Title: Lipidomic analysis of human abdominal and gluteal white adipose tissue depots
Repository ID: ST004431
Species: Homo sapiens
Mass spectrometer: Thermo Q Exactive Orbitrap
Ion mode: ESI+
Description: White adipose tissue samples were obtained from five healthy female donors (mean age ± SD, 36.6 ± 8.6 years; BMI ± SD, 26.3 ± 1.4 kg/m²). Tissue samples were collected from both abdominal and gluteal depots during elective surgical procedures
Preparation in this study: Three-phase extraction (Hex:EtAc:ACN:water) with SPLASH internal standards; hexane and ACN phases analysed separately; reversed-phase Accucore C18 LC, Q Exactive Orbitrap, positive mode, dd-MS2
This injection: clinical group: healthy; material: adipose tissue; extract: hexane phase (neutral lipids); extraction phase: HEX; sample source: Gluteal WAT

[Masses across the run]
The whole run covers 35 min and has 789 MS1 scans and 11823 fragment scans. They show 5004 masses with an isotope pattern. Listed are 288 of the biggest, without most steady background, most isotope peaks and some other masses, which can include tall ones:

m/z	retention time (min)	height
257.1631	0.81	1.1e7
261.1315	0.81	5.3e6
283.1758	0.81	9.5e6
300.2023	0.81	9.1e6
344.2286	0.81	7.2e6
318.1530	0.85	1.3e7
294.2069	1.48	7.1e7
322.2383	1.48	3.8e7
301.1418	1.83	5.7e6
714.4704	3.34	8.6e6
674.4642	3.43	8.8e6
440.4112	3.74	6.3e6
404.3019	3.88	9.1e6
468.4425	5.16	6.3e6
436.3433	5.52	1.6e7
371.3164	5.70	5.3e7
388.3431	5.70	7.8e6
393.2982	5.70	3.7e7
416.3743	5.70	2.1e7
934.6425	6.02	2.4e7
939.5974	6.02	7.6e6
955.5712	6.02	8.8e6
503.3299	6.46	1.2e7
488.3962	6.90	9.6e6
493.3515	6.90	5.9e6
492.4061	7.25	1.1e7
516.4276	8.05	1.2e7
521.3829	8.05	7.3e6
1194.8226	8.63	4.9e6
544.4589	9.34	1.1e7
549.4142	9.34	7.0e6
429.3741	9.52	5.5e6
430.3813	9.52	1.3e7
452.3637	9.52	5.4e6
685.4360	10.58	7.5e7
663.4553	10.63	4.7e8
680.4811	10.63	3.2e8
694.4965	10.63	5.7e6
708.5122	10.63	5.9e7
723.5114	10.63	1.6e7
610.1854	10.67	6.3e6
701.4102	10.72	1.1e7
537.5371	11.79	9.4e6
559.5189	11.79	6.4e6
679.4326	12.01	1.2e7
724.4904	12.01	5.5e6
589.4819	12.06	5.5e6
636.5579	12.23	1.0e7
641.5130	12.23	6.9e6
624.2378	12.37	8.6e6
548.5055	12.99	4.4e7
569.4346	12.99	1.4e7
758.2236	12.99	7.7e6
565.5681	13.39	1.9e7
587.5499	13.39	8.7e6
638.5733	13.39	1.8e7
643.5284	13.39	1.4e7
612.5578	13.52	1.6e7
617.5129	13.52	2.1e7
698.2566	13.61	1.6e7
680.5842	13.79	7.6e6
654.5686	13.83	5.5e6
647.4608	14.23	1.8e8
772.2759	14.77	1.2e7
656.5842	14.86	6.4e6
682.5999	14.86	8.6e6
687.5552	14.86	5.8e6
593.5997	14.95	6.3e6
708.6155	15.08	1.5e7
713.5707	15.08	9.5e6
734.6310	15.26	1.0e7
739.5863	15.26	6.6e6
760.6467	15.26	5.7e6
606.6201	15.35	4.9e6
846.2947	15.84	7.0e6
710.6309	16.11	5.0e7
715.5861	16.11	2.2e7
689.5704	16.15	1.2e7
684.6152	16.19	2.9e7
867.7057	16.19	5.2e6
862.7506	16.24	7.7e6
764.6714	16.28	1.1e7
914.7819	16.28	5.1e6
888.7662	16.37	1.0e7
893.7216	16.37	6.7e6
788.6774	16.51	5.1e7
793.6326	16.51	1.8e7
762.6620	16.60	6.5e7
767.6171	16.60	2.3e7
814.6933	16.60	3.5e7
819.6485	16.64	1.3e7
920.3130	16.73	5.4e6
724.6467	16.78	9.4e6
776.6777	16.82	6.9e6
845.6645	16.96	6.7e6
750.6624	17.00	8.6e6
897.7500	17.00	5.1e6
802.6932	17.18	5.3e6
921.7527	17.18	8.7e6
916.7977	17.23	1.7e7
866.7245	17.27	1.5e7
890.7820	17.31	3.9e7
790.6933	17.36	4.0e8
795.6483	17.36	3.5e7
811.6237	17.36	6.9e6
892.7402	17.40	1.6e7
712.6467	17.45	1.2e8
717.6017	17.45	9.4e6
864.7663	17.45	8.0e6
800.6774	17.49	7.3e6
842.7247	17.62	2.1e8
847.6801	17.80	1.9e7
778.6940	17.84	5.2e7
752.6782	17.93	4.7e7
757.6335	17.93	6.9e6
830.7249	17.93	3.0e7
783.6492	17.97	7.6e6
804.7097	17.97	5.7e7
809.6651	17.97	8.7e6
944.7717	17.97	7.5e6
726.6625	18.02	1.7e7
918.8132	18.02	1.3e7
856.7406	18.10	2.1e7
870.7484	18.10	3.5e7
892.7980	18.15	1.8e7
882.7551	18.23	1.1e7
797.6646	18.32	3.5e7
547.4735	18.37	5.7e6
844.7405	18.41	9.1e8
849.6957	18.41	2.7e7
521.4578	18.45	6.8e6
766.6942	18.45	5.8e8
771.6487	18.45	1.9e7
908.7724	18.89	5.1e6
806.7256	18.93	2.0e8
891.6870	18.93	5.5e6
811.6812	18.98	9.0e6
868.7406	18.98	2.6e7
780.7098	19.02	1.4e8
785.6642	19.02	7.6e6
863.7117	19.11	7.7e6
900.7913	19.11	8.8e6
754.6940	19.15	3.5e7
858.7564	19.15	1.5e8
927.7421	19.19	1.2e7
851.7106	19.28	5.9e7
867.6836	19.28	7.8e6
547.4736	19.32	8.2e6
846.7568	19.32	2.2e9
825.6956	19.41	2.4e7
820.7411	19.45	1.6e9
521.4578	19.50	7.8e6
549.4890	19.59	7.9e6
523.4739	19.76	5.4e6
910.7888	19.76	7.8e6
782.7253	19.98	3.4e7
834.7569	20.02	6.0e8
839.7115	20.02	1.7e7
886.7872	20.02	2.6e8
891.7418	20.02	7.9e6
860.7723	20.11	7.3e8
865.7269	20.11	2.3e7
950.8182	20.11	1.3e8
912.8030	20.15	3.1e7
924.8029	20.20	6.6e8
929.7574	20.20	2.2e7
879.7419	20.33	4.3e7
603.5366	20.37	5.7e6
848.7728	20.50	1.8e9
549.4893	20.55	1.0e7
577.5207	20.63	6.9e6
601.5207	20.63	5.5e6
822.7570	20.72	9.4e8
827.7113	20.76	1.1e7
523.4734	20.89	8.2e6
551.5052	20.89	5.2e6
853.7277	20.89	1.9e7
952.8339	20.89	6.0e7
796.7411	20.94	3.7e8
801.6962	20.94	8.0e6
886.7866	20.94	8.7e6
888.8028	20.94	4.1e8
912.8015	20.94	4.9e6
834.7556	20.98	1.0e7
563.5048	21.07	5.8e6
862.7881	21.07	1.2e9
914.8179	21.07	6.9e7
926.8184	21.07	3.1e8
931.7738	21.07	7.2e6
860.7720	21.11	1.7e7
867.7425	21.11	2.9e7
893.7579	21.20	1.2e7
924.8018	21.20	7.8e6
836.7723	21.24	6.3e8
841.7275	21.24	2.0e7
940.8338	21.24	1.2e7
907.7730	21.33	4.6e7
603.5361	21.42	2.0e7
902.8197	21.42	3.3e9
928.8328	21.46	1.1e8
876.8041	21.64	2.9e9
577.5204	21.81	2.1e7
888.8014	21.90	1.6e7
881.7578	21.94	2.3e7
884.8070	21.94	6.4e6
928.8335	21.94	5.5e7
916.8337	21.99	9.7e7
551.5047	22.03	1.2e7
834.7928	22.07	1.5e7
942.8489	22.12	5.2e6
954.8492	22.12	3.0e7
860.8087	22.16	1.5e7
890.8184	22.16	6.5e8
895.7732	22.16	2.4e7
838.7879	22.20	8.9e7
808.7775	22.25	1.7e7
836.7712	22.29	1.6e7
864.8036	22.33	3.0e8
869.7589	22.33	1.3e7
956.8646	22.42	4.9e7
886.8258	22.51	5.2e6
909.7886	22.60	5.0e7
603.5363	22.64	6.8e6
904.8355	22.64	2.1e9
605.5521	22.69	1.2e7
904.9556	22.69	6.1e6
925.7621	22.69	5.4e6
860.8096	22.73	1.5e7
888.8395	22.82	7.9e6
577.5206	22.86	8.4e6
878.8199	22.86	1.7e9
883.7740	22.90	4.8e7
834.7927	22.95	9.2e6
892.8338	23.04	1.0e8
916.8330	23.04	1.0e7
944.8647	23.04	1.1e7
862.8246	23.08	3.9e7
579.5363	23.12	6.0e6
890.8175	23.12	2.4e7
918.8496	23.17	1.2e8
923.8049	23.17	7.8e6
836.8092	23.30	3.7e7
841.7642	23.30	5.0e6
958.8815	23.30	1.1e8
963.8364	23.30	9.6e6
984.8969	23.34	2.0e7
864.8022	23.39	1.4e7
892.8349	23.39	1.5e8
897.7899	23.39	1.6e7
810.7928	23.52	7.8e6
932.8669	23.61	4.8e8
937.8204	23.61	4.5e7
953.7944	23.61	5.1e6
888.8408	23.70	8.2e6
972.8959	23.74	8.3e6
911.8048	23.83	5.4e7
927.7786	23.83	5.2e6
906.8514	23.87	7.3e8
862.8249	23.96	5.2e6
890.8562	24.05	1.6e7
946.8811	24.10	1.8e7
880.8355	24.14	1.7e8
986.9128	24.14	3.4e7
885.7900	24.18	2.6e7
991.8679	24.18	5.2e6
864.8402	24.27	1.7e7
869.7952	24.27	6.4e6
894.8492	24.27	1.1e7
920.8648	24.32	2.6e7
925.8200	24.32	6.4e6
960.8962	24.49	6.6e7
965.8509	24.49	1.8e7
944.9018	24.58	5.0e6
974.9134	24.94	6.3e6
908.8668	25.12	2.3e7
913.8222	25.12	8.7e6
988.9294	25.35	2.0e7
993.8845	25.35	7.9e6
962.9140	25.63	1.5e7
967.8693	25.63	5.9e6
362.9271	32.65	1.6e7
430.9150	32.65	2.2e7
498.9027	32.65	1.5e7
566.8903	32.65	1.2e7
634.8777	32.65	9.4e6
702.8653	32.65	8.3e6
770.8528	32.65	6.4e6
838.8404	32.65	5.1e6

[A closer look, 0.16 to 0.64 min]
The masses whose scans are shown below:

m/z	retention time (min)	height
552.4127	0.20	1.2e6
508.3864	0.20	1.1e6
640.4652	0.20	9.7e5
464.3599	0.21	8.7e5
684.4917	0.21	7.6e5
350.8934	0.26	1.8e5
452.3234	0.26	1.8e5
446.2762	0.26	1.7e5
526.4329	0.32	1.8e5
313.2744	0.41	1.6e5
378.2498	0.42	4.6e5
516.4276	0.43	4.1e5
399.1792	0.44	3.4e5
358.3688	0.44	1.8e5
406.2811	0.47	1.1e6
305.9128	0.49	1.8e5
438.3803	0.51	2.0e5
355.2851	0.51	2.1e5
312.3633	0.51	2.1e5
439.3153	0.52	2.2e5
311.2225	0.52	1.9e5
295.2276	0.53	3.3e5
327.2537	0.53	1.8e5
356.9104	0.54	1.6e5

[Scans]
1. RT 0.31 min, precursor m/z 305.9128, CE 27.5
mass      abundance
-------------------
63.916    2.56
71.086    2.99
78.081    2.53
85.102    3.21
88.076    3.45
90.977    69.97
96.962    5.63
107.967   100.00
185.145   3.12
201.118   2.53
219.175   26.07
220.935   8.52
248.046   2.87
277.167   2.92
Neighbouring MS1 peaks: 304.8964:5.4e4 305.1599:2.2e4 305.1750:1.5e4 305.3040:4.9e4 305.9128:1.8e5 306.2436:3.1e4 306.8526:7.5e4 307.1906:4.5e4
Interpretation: Reads as inorganic or metal-containing ion.

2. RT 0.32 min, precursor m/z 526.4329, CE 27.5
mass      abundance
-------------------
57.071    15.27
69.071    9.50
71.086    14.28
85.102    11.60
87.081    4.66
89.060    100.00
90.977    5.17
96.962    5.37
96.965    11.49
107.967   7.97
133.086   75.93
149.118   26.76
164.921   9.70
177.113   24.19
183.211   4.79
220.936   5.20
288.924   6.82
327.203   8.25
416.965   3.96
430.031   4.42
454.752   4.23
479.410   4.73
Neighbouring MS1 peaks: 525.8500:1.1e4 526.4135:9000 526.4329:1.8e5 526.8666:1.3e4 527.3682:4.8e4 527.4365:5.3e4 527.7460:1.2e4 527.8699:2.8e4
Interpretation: C27H60NO8+; most likely C27H56O8 as [M+NH4]+. No structure assigned. Class: Organooxygen compounds.
Peak formulas, by exact mass:
  57.071 C4H9+
  69.071 C5H9+
  71.086 C5H11+
  85.102 C6H13+
  87.081 C5H11O+
  183.211 C13H27+
  327.203 C14H31O8+
Candidates for C27H56O8 [M+NH4]+, with the chance of each:
  CCCCCCCCCCCCCOCCOCCOCCOCCOCCOCCOCCO, p=0.13
  CC(C)CCCCCCCCCCOCCOCCOCCOCCOCCOCCOCCO, p=0.07
  CCCCCCCCCCCC(C)OCCOCCOCCOCCOCCOCCOCCO (in silico), p=0.04
  not listed, p=0.76

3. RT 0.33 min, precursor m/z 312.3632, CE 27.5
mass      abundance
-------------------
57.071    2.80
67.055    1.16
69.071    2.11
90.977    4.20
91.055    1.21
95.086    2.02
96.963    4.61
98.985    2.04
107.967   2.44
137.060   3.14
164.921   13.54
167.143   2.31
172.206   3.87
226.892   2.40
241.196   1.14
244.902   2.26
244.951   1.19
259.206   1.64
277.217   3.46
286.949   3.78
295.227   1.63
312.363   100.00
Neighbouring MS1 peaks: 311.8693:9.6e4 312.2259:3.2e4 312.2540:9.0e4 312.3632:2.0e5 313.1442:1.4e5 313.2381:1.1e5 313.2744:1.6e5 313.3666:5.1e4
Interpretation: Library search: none. No confident formula. Low-mass fragments fit 172.206 C11H26N+, 95.086 C7H11+, 91.055 C7H7+, 69.071 C5H9+, 67.055 C5H7+, 57.071 C4H9+. The spectrum may be mixed.

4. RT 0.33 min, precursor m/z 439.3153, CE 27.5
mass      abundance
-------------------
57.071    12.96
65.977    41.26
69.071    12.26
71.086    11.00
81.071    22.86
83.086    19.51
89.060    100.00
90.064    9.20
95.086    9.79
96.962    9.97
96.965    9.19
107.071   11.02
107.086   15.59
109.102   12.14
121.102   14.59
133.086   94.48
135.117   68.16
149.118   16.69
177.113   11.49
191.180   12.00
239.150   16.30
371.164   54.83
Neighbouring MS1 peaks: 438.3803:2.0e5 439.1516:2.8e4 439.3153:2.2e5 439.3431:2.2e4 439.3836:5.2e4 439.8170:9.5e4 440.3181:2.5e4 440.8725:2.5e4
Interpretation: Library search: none. No confident formula. Low-mass fragments fit 133.086 C6H13O3+, 109.102 C8H13+, 107.086 C8H11+, 107.071 C4H11O3+, 95.086 C7H11+, 89.060 C4H9O2+, 83.086 C6H11+, 81.071 C6H9+, 71.086 C5H11+, 69.071 C5H9+.

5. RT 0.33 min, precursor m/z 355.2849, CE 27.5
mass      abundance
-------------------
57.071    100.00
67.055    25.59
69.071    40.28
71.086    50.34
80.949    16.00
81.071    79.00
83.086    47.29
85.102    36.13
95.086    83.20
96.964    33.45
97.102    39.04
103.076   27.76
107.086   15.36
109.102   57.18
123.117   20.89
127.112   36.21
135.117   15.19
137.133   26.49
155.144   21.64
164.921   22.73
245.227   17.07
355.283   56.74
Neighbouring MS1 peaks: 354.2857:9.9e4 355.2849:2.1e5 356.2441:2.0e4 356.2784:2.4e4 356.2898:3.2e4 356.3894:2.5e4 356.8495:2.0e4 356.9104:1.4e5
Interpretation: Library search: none. No confident formula. Low-mass fragments fit 155.144 C10H19O+, 127.112 C8H15O+, 109.102 C8H13+, 107.086 C8H11+, 103.076 C5H11O2+, 97.102 C7H13+, 95.086 C7H11+, 85.102 C6H13+, 83.086 C6H11+, 81.071 C6H9+, 71.086 C5H11+, 69.071 C5H9+, 67.055 C5H7+.

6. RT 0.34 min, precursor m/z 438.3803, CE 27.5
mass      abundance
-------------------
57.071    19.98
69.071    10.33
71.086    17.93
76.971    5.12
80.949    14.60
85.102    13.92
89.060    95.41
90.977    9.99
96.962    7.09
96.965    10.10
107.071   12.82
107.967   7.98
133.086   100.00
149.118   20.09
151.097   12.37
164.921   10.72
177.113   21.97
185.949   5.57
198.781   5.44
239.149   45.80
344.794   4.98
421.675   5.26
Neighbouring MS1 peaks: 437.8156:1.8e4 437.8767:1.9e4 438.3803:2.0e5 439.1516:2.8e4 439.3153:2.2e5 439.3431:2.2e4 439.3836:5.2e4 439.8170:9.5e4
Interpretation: C23H52NO6+; most likely C23H48O6 as [M+NH4]+. No structure assigned.
Peak formulas, by exact mass:
  57.071 C4H9+
  69.071 C5H9+
  71.086 C5H11+
  85.102 C6H13+
  107.071 C4H11O3+
  151.097 C6H15O4+
Candidates for C23H48O6 [M+NH4]+, with the chance of each:
  2-[2-[2-[2-(2-tridecoxyethoxy)ethoxy]ethoxy]ethoxy]ethanol, CCCCCCCCCCCCCOCCOCCOCCOCCOCCO, p=0.13
  CCCCCCCCCCCC(C)OCCOCCOCCOCCOCCO (in silico), p=0.08
  CCCCCCCC(CCCCC)OCCOCCOCCOCCOCCO, p=0.03
  not listed, p=0.76

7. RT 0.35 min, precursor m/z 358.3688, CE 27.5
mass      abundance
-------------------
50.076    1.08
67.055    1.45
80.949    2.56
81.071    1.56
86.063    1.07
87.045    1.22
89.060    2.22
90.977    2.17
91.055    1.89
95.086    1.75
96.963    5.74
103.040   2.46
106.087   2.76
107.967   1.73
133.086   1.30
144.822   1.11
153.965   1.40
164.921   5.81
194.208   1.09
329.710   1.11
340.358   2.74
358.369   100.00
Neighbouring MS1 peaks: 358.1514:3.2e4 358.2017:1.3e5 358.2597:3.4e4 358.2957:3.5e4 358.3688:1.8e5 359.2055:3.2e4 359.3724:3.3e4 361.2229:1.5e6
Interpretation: Ion formula C22H48NO2+; adduct and structure open. A better scan would help confirm this. The spectrum may be mixed.

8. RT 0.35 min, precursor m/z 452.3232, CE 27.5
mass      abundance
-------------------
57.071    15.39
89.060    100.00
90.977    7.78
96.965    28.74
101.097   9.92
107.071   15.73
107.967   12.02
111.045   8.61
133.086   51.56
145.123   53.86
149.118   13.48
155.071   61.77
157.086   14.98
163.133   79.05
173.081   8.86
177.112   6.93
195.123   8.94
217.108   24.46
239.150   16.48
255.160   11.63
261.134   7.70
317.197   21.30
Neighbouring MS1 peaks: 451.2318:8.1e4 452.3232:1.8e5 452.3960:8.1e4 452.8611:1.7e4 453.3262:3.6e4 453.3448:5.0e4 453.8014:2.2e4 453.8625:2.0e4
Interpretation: Likely Bis[2-(2-butoxyethoxy)ethyl] hexandioate, CCCCOCCOCCOC(=O)CCCCC(=O)OCCOCCOCCCC (C22H42O8, [M+NH4]+).
Peak formulas, by exact mass:
  57.071 C4H9+ (*CCCC)
  89.060 C4H9O2+
  101.097 C6H13O+ (*CCOCCCC)
  107.071 C4H11O3+
  111.045 C6H7O2+
  133.086 C6H13O3+
  145.123 C8H17O2+ (*CCOCCOCCCC)
  155.071 C8H11O3+
  157.086 C8H13O3+
  163.133 C8H19O3+ (*OCCOCCOCCCC)
  173.081 C8H13O4+
  177.112 C8H17O4+
  195.123 C8H19O5+
  217.108 C10H17O5+
  239.150 C10H23O6+
Candidates for C22H42O8 [M+NH4]+, with the chance of each:
  Bis[2-(2-butoxyethoxy)ethyl] hexandioate, CCCCOCCOCCOC(=O)CCCCC(=O)OCCOCCOCCCC, p=0.71
  not listed, p=0.29

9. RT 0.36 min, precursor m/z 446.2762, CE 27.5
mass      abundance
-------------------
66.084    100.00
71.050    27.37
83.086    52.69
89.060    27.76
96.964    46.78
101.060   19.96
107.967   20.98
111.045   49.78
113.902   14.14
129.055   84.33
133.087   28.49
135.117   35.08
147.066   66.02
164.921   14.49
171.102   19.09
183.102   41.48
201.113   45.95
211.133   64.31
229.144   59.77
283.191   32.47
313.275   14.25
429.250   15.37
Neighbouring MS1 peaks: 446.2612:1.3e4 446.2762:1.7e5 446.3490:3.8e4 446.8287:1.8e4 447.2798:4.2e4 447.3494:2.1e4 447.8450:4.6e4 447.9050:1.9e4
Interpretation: C22H40NO8+; most likely C22H36O8 as [M+NH4]+. No structure assigned.
Peak formulas, by exact mass:
  71.050 C4H7O+
  83.086 C6H11+
  89.060 C4H9O2+
  101.060 C5H9O2+
  111.045 C6H7O2+
  129.055 C6H9O3+
  133.087 C6H13O3+
  147.066 C6H11O4+
  171.102 C9H15O3+
  183.102 C10H15O3+
  201.113 C10H17O4+
  211.133 C12H19O3+
  229.144 C12H21O4+
  283.191 C16H27O4+
  313.275 C19H37O3+
  429.250 C22H37O8+
Candidates for C22H36O8 [M+NH4]+, with the chance of each:
  O=C1CCCCC(=O)OCCCCOC(=O)CCCCC(=O)OCCCCCCO1 (in silico), p=0.10
  CC1(C)COC(=O)CCCCC(=O)OCC(C)(C)COC(=O)CCCCC(=O)OC1, p=0.06
  not listed, p=0.84

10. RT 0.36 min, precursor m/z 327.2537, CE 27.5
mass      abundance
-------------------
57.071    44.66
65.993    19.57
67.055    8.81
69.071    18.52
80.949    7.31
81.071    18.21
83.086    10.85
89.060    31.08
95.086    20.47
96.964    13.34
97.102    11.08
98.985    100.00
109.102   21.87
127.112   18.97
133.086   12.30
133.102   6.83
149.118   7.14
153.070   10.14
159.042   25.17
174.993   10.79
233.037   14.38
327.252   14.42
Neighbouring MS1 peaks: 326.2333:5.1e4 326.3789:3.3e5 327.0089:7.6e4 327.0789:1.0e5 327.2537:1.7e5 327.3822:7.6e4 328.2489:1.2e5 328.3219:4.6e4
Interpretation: Best ion formula, uncertain: C19H35O4+. Possibly formed in the source. The spectrum may be mixed.
Peak formulas, by exact mass:
  57.071 C4H9+
  67.055 C5H7+
  69.071 C5H9+
  81.071 C6H9+
  83.086 C6H11+
  95.086 C7H11+
  97.102 C7H13+
  109.102 C8H13+
  127.112 C8H15O+
  133.102 C10H13+
  327.252 C19H35O4+ precursor

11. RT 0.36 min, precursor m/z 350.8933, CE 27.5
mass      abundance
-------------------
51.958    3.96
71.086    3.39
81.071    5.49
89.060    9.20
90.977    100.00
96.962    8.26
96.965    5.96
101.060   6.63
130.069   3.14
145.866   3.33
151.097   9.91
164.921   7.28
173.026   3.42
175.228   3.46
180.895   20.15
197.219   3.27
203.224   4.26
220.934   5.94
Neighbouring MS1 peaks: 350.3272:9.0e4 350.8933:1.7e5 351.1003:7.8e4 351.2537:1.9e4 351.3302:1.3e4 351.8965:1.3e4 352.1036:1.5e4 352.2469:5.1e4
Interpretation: Reads as inorganic or metal-containing ion. The spectrum may be mixed.

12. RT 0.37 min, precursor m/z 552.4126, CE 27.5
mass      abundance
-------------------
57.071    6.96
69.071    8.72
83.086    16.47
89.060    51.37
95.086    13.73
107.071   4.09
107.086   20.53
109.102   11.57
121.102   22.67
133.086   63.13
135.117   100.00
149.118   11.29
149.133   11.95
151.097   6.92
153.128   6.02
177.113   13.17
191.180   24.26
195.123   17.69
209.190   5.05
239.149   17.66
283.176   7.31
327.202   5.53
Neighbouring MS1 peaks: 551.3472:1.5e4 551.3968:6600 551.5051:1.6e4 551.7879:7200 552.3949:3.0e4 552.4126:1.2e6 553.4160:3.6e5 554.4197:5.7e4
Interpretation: Best ion formula, uncertain: C28H58NO9+.
Peak formulas, by exact mass:
  57.071 C4H9+
  69.071 C5H9+
  83.086 C6H11+
  89.060 C4H9O2+
  95.086 C7H11+
  107.071 C4H11O3+
  107.086 C8H11+
  109.102 C8H13+
  133.086 C6H13O3+
  151.097 C6H15O4+
  153.128 C10H17O+
  177.113 C8H17O4+
  191.180 C14H23+
  195.123 C8H19O5+
  209.190 C14H25O+
  239.149 C10H23O6+
  283.176 C12H27O7+
  327.202 C14H31O8+

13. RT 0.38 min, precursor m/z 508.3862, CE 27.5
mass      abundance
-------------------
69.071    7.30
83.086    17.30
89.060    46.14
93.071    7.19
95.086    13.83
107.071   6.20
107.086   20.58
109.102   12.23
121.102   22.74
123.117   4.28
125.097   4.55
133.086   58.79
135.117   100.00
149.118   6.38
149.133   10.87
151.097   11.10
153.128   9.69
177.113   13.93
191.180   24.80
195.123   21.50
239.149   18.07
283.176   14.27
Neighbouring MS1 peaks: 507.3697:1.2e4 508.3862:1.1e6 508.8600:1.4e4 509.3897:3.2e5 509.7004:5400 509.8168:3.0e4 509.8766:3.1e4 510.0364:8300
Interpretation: C26H54NO8+; most likely C26H50O8 as [M+NH4]+. No structure assigned.
Peak formulas, by exact mass:
  69.071 C5H9+
  83.086 C6H11+
  89.060 C4H9O2+
  93.071 C7H9+
  95.086 C7H11+
  107.071 C4H11O3+
  107.086 C8H11+
  109.102 C8H13+
  125.097 C8H13O+
  133.086 C6H13O3+
  151.097 C6H15O4+
  153.128 C10H17O+
  177.113 C8H17O4+
  191.180 C14H23+
  195.123 C8H19O5+
  239.149 C10H23O6+
  283.176 C12H27O7+

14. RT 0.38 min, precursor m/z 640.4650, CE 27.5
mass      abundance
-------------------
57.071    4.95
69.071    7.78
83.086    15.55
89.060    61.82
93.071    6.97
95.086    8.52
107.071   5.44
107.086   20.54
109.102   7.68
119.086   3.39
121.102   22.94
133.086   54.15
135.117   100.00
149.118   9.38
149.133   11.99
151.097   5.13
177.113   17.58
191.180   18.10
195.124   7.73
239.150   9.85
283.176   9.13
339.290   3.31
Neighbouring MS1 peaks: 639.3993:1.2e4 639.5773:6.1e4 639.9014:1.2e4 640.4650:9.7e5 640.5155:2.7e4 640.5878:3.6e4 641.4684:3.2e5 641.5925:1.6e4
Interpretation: Best ion formula, uncertain: C32H66NO11+. This spectrum alone may not be enough to confirm it.
Peak formulas, by exact mass:
  57.071 C4H9+
  69.071 C5H9+
  83.086 C6H11+
  89.060 C4H9O2+
  93.071 C7H9+
  95.086 C7H11+
  107.071 C4H11O3+
  107.086 C8H11+
  109.102 C8H13+
  133.086 C6H13O3+
  151.097 C6H15O4+
  177.113 C8H17O4+
  191.180 C14H23+
  195.124 C8H19O5+
  239.150 C10H23O6+
  283.176 C12H27O7+

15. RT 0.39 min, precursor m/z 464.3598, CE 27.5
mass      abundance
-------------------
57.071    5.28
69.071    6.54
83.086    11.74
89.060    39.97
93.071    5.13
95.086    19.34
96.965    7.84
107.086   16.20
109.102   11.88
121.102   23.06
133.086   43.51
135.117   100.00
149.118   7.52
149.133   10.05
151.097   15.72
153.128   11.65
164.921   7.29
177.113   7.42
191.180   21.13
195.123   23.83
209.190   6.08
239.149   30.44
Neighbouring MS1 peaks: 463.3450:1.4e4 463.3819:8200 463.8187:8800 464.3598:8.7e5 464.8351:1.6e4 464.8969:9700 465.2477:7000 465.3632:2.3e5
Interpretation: Best ion formula, uncertain: C24H50NO7+. This spectrum alone may not be enough to confirm it.
Peak formulas, by exact mass:
  57.071 C4H9+
  69.071 C5H9+
  83.086 C6H11+
  93.071 C7H9+
  95.086 C7H11+
  107.086 C8H11+
  109.102 C8H13+
  151.097 C6H15O4+
  153.128 C10H17O+
  191.180 C14H23+
  195.123 C8H19O5+
  209.190 C14H25O+
  239.149 C10H23O6+
Candidates for C24H46O7 [M+NH4]+, with the chance of each:
  Tetraethylene glycol di(2-ethylhexanoate), CCCCC(CC)C(=O)OCCOCCOCCOCCOC(=O)C(CC)CCCC, p=0.48
  2-[2-[2-(2-octanoyloxyethoxy)ethoxy]ethoxy]ethyl octanoate, CCCCCCCC(=O)OCCOCCOCCOCCOC(=O)CCCCCCC, p=0.03
  not listed, p=0.49

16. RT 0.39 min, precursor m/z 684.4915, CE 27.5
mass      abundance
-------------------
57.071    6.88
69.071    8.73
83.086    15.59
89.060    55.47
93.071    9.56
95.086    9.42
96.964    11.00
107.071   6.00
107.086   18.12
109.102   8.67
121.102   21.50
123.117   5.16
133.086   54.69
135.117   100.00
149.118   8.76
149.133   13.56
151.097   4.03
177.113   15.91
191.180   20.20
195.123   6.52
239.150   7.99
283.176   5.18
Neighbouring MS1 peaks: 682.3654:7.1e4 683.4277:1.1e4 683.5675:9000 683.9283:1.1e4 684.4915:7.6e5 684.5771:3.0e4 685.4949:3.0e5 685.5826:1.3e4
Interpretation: C34H70NO12+; most likely C34H66O12 as [M+NH4]+. No structure assigned.
Peak formulas, by exact mass:
  57.071 C4H9+
  69.071 C5H9+
  83.086 C6H11+
  89.060 C4H9O2+
  93.071 C7H9+
  95.086 C7H11+
  107.071 C4H11O3+
  107.086 C8H11+
  109.102 C8H13+
  133.086 C6H13O3+
  151.097 C6H15O4+
  177.113 C8H17O4+
  191.180 C14H23+
  195.123 C8H19O5+
  239.150 C10H23O6+
  283.176 C12H27O7+
Candidates for C34H66O12 [M+NH4]+, with the chance of each:
  CC(C)CC(C)(C#CC(C)(CC(C)C)OCCOCCOCCOCCOCCO)OCCOCCOCCOCCOCCO, p=0.35
  not listed, p=0.65

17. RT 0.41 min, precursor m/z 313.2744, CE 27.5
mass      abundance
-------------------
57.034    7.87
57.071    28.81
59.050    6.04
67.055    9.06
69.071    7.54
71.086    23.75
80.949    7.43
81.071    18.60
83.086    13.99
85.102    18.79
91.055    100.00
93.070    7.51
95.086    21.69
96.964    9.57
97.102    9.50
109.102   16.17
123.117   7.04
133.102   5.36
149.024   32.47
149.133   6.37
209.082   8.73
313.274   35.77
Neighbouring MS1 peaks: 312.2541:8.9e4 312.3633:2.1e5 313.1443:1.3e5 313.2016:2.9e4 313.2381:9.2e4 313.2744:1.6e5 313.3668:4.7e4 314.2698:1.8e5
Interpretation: Tentatively the lipid MG 16:0 (C19H38O4, [M+H-H2O]+). The spectrum may be mixed.
Peak formulas, by exact mass:
  57.034 C3H5O+
  57.071 C4H9+
  59.050 C3H7O+
  67.055 C5H7+
  69.071 C5H9+
  71.086 C5H11+
  81.071 C6H9+
  83.086 C6H11+
  85.102 C6H13+
  91.055 C7H7+
  93.070 C7H9+
  95.086 C7H11+
  97.102 C7H13+
  109.102 C8H13+
  133.102 C10H13+
  313.274 C19H37O3+ precursor

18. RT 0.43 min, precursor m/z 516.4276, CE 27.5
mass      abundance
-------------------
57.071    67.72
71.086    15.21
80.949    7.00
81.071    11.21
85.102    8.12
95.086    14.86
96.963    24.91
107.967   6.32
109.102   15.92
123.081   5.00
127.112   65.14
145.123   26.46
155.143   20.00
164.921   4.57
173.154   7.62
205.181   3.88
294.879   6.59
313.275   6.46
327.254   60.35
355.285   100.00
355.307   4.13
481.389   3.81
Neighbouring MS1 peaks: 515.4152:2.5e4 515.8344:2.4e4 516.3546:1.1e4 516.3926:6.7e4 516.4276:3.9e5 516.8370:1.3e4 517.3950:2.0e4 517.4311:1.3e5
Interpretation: Ion formula C29H58NO6+; adduct and structure open. Class: Glycerolipids.
Peak formulas, by exact mass:
  57.071 C4H9+
  71.086 C5H11+
  81.071 C6H9+
  85.102 C6H13+
  95.086 C7H11+
  109.102 C8H13+
  123.081 C8H11O+
  127.112 C8H15O+
  145.123 C8H17O2+
  155.143 C10H19O+
  173.154 C10H21O2+
  313.275 C19H37O3+

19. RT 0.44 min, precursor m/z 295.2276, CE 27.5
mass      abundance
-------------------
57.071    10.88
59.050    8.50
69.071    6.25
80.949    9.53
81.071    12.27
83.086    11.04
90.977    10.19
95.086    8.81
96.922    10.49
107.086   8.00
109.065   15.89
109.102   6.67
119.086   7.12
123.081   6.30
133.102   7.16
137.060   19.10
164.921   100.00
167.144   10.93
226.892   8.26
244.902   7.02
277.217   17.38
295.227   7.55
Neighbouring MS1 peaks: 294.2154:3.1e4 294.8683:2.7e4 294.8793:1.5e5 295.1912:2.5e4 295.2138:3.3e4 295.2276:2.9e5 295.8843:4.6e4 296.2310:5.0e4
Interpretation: C18H31O3+; most likely C18H30O3 as [M+H]+. No structure assigned. Much of the strong signal is not assigned to this ion.

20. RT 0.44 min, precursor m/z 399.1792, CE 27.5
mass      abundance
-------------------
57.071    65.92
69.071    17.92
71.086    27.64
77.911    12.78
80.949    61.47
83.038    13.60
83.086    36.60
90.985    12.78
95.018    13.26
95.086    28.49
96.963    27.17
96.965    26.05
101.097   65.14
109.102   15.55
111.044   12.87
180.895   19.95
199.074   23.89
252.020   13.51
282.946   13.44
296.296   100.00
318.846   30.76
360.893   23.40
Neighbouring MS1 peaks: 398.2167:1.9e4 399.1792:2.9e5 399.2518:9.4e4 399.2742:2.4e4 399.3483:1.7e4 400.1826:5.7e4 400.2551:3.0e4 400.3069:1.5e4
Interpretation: Ion formula C18H32KO7+; adduct and structure open. Another ion of the same compound would help confirm this. Much of the strong signal is not assigned to this ion.

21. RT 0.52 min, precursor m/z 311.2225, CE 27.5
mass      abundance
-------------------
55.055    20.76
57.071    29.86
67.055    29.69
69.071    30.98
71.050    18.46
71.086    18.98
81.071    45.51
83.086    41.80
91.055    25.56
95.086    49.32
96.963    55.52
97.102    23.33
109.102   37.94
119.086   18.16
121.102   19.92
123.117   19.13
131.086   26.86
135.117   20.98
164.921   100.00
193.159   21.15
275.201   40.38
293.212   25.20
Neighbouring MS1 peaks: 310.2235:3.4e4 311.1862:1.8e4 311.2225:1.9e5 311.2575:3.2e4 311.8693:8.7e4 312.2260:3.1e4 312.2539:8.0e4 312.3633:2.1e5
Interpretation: Ion formula C18H31O4+; adduct and structure open.
Peak formulas, by exact mass:
  55.055 C4H7+
  57.071 C4H9+
  67.055 C5H7+
  69.071 C5H9+
  71.050 C4H7O+
  71.086 C5H11+
  81.071 C6H9+
  83.086 C6H11+
  91.055 C7H7+
  95.086 C7H11+
  97.102 C7H13+
  109.102 C8H13+
  119.086 C9H11+
  131.086 C10H11+
  193.159 C13H21O+
  275.201 C18H27O2+
  293.212 C18H29O3+

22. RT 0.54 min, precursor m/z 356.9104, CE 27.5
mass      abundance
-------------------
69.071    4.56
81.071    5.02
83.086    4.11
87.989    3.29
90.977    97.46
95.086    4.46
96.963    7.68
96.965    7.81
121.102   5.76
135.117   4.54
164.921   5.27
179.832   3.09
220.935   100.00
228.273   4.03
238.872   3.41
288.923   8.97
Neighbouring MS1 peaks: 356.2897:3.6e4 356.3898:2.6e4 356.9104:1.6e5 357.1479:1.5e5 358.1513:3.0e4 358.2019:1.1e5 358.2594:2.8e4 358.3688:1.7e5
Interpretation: Reads as inorganic or metal-containing ion. A better scan would help confirm this. The spectrum may be mixed.

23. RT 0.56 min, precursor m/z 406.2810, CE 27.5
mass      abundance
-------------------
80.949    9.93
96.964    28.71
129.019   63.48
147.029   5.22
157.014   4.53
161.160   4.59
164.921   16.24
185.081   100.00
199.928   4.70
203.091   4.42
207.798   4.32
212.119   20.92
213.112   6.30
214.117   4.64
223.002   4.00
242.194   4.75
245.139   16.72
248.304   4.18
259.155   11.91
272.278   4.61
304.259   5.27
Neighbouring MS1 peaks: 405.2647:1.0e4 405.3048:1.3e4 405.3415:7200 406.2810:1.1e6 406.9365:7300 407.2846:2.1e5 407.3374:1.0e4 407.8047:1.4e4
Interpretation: Tentatively CCCCCCOC(=O)C(O)(CC(=O)OCCCC)CC(=O)OCCCC or a related isomer (C20H36O7, [M+NH4]+).
Peak formulas, by exact mass:
  129.019 C5H5O4+
  147.029 C5H7O5+
  157.014 C6H5O5+
  185.081 C9H13O4+
  213.112 C11H17O4+
  245.139 C12H21O5+
  259.155 C13H23O5+
Candidates for C20H36O7 [M+NH4]+, with the chance of each:
  CCCCCCOC(=O)C(O)(CC(=O)OCCCC)CC(=O)OCCCC, p=0.41
  CCCCCCOC(=O)CC(O)(CC(=O)OCCCC)C(=O)OCCCC (in silico), p=0.07
  not listed, p=0.52

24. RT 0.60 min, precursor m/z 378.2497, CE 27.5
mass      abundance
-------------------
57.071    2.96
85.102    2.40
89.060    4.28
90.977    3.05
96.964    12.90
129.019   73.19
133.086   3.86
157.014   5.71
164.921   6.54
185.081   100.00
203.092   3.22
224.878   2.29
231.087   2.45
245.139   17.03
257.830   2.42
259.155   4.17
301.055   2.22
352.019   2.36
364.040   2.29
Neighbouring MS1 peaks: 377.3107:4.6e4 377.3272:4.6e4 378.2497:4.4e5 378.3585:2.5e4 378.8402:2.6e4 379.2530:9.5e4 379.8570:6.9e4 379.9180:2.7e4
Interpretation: Likely Tributyl citrate, CCCCOC(=O)CC(O)(CC(=O)OCCCC)C(=O)OCCCC (C18H32O7, [M+NH4]+).
Peak formulas, by exact mass:
  89.060 C4H9O2+
  129.019 C5H5O4+
  157.014 C6H5O5+
  185.081 C9H13O4+
  259.155 C13H23O5+
Candidates for C18H32O7 [M+NH4]+, with the chance of each:
  Tributyl citrate, CCCCOC(=O)CC(O)(CC(=O)OCCCC)C(=O)OCCCC, p=0.72
  tris(2-methylpropyl) 2-hydroxypropane-1,2,3-tricarboxylate, CC(C)COC(=O)CC(O)(CC(=O)OCC(C)C)C(=O)OCC(C)C, p=0.05
  dibutyl 2-(1-butylperoxyethenyl)-2-hydroxybutanedioate, C=C(OOCCCC)C(O)(CC(=O)OCCCC)C(=O)OCCCC, p=0.03
  not listed, p=0.20

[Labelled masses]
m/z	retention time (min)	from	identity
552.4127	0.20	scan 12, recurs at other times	tentatively C28H58NO9+ (perhaps background, or a peak's tail)
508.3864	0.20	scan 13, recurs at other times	probably C26H50O8 [M+NH4]+ (perhaps background, or a peak's tail)
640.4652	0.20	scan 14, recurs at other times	tentatively C32H66NO11+ (perhaps background, or a peak's tail)
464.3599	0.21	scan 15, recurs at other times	tentatively C24H50NO7+ (perhaps background, or a peak's tail)
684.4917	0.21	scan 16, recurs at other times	probably C34H66O12 [M+NH4]+ (perhaps background, or a peak's tail)
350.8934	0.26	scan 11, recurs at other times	probably an inorganic or metal-containing ion (perhaps background, or a peak's tail)
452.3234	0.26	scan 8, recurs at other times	likely Bis[2-(2-butoxyethoxy)ethyl] hexandioate, C22H42O8 [M+NH4]+, usually a lab contaminant (perhaps background, or a peak's tail)
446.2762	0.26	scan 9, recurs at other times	probably C22H36O8 [M+NH4]+ (perhaps background, or a peak's tail)
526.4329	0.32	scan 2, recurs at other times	probably C27H56O8 [M+NH4]+ (perhaps background, or a peak's tail)
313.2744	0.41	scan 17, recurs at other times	tentatively MG 16:0, C19H38O4 [M+H-H2O]+ (the spectrum may be mixed) (perhaps background, or a peak's tail)
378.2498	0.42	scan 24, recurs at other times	likely Tributyl citrate, C18H32O7 [M+NH4]+, usually a lab contaminant (perhaps background, or a peak's tail)
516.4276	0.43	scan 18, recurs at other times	C29H58NO6+ (perhaps background, or a peak's tail)
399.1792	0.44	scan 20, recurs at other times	probably C18H32KO7+ (the spectrum may be mixed) (perhaps background, or a peak's tail)
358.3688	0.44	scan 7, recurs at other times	probably C22H48NO2+ (the spectrum may be mixed) (perhaps background, or a peak's tail)
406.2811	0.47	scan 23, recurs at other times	tentatively CCCCCCOC(=O)C(O)(CC(=O)OCCCC)CC(=O)OCCCC or an isomer, C20H36O7 [M+NH4]+, usually a lab contaminant (perhaps background, or a peak's tail)
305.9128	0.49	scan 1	probably an inorganic or metal-containing ion
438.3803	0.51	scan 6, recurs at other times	probably C23H48O6 [M+NH4]+ (perhaps background, or a peak's tail)
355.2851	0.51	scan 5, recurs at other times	unknown (perhaps background, or a peak's tail)
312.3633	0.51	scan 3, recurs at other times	unknown (perhaps background, or a peak's tail)
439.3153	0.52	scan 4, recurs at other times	unknown (perhaps background, or a peak's tail)
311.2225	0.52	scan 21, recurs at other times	C18H31O4+ (perhaps background, or a peak's tail)
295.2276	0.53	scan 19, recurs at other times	probably C18H30O3 [M+H]+ (the spectrum may be mixed) (perhaps background, or a peak's tail)
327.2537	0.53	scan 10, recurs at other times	tentatively C19H35O4+ (the spectrum may be mixed) (perhaps background, or a peak's tail)
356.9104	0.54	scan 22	probably an inorganic or metal-containing ion